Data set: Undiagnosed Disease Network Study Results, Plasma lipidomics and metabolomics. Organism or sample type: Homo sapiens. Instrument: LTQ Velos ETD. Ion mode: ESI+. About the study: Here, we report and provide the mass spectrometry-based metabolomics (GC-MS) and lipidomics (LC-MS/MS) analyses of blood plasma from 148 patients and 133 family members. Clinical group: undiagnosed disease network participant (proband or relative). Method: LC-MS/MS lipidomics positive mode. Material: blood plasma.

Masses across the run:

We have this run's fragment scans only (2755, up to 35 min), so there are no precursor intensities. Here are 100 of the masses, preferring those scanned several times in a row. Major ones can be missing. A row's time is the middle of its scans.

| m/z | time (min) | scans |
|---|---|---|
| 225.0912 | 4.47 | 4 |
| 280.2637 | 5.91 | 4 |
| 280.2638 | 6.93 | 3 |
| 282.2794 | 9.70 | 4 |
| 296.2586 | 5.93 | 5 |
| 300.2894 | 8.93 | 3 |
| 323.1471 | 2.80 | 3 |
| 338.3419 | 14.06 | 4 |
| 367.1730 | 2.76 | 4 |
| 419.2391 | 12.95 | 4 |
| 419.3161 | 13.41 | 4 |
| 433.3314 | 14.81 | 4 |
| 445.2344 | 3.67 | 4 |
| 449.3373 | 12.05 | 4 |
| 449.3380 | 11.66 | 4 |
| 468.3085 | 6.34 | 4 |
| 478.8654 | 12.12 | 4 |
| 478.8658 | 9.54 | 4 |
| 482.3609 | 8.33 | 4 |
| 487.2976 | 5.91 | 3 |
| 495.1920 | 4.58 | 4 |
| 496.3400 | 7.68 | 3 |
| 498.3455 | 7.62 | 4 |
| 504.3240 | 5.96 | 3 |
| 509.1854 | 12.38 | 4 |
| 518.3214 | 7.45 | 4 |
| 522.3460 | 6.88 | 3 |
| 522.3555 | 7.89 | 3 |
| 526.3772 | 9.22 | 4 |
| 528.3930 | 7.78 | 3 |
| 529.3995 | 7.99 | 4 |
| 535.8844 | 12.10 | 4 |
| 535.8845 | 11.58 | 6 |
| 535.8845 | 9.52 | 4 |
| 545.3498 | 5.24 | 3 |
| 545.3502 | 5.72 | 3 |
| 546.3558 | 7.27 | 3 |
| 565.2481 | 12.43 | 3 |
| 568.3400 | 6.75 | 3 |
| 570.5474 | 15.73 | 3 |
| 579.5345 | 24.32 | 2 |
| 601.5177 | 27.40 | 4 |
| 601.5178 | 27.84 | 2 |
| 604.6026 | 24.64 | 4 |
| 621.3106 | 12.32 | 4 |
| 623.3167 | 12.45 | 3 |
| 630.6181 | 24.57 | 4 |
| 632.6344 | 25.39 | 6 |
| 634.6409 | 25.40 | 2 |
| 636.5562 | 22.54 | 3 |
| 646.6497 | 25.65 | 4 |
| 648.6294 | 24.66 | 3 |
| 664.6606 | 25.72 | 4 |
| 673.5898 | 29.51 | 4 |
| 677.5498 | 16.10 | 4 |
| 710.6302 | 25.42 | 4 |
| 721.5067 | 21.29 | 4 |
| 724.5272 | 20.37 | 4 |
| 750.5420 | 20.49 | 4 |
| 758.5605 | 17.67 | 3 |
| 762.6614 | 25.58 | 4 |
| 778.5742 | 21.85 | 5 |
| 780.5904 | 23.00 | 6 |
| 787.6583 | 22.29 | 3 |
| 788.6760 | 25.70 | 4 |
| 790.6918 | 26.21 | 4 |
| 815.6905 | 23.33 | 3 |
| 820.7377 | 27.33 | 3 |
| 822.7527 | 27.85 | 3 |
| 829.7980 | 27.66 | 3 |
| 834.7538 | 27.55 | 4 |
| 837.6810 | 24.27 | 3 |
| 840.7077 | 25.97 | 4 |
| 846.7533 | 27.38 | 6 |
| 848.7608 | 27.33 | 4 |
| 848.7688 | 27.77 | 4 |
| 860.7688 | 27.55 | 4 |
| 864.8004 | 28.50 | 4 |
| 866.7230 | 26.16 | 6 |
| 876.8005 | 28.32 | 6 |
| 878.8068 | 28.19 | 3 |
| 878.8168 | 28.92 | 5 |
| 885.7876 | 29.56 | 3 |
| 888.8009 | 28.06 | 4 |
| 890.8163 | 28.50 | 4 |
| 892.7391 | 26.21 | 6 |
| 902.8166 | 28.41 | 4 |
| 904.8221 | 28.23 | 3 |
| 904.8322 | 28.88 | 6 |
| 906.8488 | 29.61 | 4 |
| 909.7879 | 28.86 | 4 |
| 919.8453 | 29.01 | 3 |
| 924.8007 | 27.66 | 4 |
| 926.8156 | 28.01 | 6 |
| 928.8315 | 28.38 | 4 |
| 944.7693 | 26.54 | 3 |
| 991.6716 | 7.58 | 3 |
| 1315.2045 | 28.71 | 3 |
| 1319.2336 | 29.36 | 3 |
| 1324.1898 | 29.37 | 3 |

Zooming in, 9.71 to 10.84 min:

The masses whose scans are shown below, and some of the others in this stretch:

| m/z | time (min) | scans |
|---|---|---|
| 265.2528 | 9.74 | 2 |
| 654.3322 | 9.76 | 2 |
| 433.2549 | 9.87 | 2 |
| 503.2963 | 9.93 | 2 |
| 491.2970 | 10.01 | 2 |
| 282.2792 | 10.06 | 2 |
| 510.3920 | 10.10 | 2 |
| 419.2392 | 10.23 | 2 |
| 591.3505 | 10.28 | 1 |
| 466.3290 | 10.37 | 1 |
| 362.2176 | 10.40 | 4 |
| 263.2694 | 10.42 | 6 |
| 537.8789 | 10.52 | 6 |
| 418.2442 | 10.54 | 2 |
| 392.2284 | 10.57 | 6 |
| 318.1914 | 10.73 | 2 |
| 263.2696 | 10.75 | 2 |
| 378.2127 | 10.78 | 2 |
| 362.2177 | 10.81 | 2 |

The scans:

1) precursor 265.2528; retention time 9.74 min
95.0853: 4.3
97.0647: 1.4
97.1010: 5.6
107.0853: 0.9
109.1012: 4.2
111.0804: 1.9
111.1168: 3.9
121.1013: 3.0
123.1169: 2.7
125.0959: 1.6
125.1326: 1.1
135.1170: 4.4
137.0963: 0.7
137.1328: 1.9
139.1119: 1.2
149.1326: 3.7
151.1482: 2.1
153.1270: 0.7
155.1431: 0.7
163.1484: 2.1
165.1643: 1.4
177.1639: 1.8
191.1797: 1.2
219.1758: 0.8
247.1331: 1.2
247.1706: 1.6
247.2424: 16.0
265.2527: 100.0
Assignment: Ion formula C18H33O+; adduct and structure open. Class: Fatty Acyls.
Assigned peaks: 95.0853 = C7H11+ | 97.0647 = C6H9O+ | 97.1010 = C7H13+ | 107.0853 = C8H11+ | 109.1012 = C8H13+ | 111.0804 = C7H11O+ | 111.1168 = C8H15+ | 121.1013 = C9H13+ | 123.1169 = C9H15+ | 125.0959 = C8H13O+ | 125.1326 = C9H17+ | 135.1170 = C10H15+ | 137.0963 = C9H13O+ | 137.1328 = C10H17+ | 139.1119 = C9H15O+ | 149.1326 = C11H17+ | 151.1482 = C11H19+ | 153.1270 = C10H17O+ | 155.1431 = C10H19O+ | 163.1484 = C12H19+ | 165.1643 = C12H21+ | 177.1639 = C13H21+ | 191.1797 = C14H23+ | 247.2424 = C18H31+ | 265.2527 = precursor

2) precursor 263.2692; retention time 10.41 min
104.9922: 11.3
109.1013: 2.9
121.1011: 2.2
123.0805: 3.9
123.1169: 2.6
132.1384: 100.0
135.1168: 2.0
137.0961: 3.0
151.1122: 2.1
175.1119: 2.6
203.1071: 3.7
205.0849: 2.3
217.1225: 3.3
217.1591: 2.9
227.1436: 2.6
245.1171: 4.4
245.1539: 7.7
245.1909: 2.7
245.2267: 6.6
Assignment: Ion formula probably C14H35N2O2+.
Assigned peaks: 132.1384 = C7H18NO+

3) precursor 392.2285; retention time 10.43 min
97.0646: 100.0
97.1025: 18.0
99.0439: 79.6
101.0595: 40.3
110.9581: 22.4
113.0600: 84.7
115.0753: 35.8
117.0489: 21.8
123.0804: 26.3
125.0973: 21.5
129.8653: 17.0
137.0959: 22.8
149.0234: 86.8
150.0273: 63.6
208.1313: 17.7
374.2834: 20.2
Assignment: Ion formula probably C18H34NO8+. A better scan would help confirm this.
Assigned peaks: 97.0646 = C6H9O+ | 99.0439 = C5H7O2+ | 101.0595 = C5H9O2+ | 113.0600 = C6H9O2+ | 115.0753 = C6H11O2+ | 123.0804 = C8H11O+ | 137.0959 = C9H13O+ | 149.0234 = C8H5O3+

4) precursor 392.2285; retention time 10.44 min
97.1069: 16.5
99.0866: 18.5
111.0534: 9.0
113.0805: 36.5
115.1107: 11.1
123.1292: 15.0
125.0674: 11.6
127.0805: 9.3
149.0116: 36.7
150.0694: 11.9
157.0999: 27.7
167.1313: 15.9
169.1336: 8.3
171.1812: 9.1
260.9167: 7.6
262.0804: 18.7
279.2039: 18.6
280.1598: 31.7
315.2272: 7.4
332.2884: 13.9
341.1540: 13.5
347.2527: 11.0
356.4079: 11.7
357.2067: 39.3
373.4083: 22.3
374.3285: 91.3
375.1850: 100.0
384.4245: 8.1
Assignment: Ion formula probably C18H34NO8+. A better scan would help confirm this.

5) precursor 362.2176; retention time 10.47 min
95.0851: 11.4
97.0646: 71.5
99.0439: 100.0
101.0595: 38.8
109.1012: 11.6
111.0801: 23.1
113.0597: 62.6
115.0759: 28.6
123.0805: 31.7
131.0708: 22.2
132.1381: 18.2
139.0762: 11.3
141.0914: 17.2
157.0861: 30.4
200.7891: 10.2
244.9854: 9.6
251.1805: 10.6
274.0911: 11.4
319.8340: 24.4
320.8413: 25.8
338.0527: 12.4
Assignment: Ion C17H32NO7+, likely [M+NH4]+ of C17H28O7; structure open.
Assigned peaks: 95.0851 = C7H11+ | 97.0646 = C6H9O+ | 99.0439 = C5H7O2+ | 101.0595 = C5H9O2+ | 109.1012 = C8H13+ | 111.0801 = C7H11O+ | 113.0597 = C6H9O2+ | 115.0759 = C6H11O2+ | 123.0805 = C8H11O+ | 131.0708 = C6H11O3+ | 139.0762 = C8H11O2+ | 141.0914 = C8H13O2+ | 157.0861 = C8H13O3+

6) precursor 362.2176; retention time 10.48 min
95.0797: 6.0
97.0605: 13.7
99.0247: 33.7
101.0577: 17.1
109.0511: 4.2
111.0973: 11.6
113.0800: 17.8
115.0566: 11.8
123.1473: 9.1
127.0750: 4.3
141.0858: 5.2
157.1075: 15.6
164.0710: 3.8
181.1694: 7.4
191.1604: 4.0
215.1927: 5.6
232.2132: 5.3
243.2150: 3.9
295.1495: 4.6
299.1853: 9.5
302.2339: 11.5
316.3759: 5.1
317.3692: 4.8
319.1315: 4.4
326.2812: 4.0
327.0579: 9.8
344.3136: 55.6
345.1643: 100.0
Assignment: Ion formula C17H32NO7+; adduct and structure open. A better scan would help confirm this.

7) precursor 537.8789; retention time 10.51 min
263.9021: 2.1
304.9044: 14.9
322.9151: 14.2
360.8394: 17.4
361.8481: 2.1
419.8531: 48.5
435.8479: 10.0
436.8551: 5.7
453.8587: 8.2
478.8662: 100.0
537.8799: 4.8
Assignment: Likely inorganic or metal-containing ion.

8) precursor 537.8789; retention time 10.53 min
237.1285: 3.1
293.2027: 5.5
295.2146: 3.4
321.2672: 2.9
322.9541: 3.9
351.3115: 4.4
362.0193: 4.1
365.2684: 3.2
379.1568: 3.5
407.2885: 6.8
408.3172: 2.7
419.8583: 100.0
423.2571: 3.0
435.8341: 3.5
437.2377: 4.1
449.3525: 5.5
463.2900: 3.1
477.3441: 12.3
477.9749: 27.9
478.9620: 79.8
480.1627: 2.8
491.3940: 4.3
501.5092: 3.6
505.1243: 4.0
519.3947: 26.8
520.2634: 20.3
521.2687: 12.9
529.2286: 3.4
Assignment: Likely inorganic or metal-containing ion. A better scan would help confirm this.

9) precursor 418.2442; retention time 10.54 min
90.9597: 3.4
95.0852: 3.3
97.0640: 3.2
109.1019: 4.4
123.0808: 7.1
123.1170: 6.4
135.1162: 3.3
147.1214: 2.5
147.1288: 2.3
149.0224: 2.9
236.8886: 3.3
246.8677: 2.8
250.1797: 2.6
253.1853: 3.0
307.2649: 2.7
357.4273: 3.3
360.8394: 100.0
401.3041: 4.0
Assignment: Small ions: 123.1170 C9H15+, 123.0808 C8H11O+.

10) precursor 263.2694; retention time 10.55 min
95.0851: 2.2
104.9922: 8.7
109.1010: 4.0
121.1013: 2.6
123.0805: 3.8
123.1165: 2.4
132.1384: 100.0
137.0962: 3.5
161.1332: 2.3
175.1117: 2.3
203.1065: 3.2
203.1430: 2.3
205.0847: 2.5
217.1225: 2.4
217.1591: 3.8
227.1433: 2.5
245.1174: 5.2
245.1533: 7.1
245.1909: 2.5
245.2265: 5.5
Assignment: Ion formula probably C14H35N2O2+.
Assigned peaks: 132.1384 = C7H18NO+

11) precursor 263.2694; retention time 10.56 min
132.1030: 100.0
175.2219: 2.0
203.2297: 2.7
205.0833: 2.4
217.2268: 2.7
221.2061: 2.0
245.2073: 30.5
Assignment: Ion formula probably C14H35N2O2+. A better scan would help confirm this.

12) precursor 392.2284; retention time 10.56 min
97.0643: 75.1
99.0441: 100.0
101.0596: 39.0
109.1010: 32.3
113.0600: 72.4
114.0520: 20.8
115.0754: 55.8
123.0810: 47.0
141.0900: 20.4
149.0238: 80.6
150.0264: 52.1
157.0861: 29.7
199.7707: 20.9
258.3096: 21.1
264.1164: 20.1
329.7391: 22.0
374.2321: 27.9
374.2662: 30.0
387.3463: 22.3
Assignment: Ion formula probably C18H34NO8+. A better scan would help confirm this.
Assigned peaks: 97.0643 = C6H9O+ | 99.0441 = C5H7O2+ | 101.0596 = C5H9O2+ | 109.1010 = C8H13+ | 113.0600 = C6H9O2+ | 115.0754 = C6H11O2+ | 123.0810 = C8H11O+ | 149.0238 = C8H5O3+ | 157.0861 = C8H13O3+

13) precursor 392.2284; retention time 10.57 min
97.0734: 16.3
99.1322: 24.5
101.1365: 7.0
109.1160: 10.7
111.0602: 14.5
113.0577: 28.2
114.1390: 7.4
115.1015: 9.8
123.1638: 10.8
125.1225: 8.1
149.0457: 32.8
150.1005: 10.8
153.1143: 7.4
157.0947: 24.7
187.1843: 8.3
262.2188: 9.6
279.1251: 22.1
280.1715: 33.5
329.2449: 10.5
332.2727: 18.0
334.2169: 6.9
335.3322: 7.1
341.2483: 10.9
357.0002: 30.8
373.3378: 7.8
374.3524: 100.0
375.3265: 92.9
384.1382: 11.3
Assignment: Ion formula probably C18H34NO8+. A better scan would help confirm this.

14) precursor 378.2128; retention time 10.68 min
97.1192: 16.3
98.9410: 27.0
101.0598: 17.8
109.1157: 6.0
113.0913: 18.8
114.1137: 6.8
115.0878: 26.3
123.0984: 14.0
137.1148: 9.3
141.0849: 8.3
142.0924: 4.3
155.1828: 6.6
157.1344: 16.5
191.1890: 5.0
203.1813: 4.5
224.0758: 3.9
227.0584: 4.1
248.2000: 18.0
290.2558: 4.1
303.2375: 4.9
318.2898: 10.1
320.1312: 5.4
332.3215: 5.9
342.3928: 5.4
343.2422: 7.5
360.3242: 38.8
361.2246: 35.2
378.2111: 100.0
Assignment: Small ions: 101.0598 C5H9O2+.

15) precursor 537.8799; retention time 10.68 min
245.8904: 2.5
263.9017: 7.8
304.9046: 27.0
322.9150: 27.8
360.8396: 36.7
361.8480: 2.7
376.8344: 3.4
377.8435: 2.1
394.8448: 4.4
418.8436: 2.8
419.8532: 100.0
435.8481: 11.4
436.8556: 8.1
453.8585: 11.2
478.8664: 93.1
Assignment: Likely inorganic or metal-containing ion.

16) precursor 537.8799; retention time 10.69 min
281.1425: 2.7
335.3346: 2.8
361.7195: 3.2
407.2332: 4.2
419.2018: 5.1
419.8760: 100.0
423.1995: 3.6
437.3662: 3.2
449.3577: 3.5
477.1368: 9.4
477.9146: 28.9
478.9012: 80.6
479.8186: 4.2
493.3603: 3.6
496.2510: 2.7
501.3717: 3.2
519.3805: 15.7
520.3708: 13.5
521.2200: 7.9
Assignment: Likely inorganic or metal-containing ion.

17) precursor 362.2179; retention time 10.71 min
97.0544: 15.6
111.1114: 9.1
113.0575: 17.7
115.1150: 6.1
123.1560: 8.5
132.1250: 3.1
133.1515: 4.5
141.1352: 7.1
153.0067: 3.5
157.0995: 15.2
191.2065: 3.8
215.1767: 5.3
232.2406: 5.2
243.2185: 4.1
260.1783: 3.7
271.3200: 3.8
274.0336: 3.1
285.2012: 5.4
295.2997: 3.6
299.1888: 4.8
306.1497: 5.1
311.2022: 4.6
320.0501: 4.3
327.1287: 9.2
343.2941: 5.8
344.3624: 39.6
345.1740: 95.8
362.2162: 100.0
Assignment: Ion formula probably C17H32NO7+. A better scan would help confirm this.

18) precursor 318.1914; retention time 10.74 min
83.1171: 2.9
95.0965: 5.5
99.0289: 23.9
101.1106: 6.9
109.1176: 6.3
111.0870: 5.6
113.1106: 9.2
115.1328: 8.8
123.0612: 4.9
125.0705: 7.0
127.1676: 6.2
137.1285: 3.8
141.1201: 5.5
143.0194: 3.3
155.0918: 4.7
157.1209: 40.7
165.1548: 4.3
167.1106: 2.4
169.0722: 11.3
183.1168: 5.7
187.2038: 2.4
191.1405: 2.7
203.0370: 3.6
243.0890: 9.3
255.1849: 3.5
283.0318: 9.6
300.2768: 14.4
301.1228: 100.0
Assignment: Ion formula C15H28NO6+; adduct and structure open. A better scan would help confirm this.

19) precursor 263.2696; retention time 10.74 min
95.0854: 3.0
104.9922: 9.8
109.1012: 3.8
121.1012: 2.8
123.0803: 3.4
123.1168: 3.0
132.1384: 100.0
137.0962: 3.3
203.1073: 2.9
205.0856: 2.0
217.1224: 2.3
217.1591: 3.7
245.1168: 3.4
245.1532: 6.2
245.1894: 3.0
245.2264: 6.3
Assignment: Ion formula probably C14H35N2O2+.
Assigned peaks: 132.1384 = C7H18NO+

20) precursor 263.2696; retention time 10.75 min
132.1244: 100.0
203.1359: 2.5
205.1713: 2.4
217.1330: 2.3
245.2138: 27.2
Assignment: Ion formula probably C14H35N2O2+. A better scan would help confirm this.

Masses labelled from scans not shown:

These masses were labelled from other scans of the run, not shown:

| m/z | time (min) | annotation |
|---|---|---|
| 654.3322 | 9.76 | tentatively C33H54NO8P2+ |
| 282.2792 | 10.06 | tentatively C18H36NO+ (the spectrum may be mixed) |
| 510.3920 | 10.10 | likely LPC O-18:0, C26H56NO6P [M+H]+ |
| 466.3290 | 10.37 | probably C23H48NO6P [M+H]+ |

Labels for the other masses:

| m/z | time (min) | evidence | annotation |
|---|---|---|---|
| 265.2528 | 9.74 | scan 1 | C18H33O+ |
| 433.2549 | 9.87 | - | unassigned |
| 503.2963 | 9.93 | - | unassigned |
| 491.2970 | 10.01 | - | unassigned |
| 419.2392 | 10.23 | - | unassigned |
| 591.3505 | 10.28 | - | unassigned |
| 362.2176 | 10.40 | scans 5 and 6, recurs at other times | probably C17H28O7 [M+NH4]+ (perhaps background, or a peak's tail) |
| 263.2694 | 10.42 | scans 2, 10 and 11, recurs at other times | tentatively C14H35N2O2+ (perhaps background, or a peak's tail) |
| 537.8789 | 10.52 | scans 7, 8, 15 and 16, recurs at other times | probably an inorganic or metal-containing ion (perhaps background, or a peak's tail) |
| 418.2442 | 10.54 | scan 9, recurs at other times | unassigned (perhaps background, or a peak's tail) |
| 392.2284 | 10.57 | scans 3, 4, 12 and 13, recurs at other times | tentatively C18H34NO8+ (perhaps background, or a peak's tail) |
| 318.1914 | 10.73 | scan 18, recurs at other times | probably C15H28NO6+ (perhaps background, or a peak's tail) |
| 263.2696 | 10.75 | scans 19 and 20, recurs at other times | tentatively C14H35N2O2+ (perhaps background, or a peak's tail) |
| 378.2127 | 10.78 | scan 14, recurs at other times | unassigned (perhaps background, or a peak's tail) |
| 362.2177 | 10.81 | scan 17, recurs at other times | tentatively C17H32NO7+ (perhaps background, or a peak's tail) |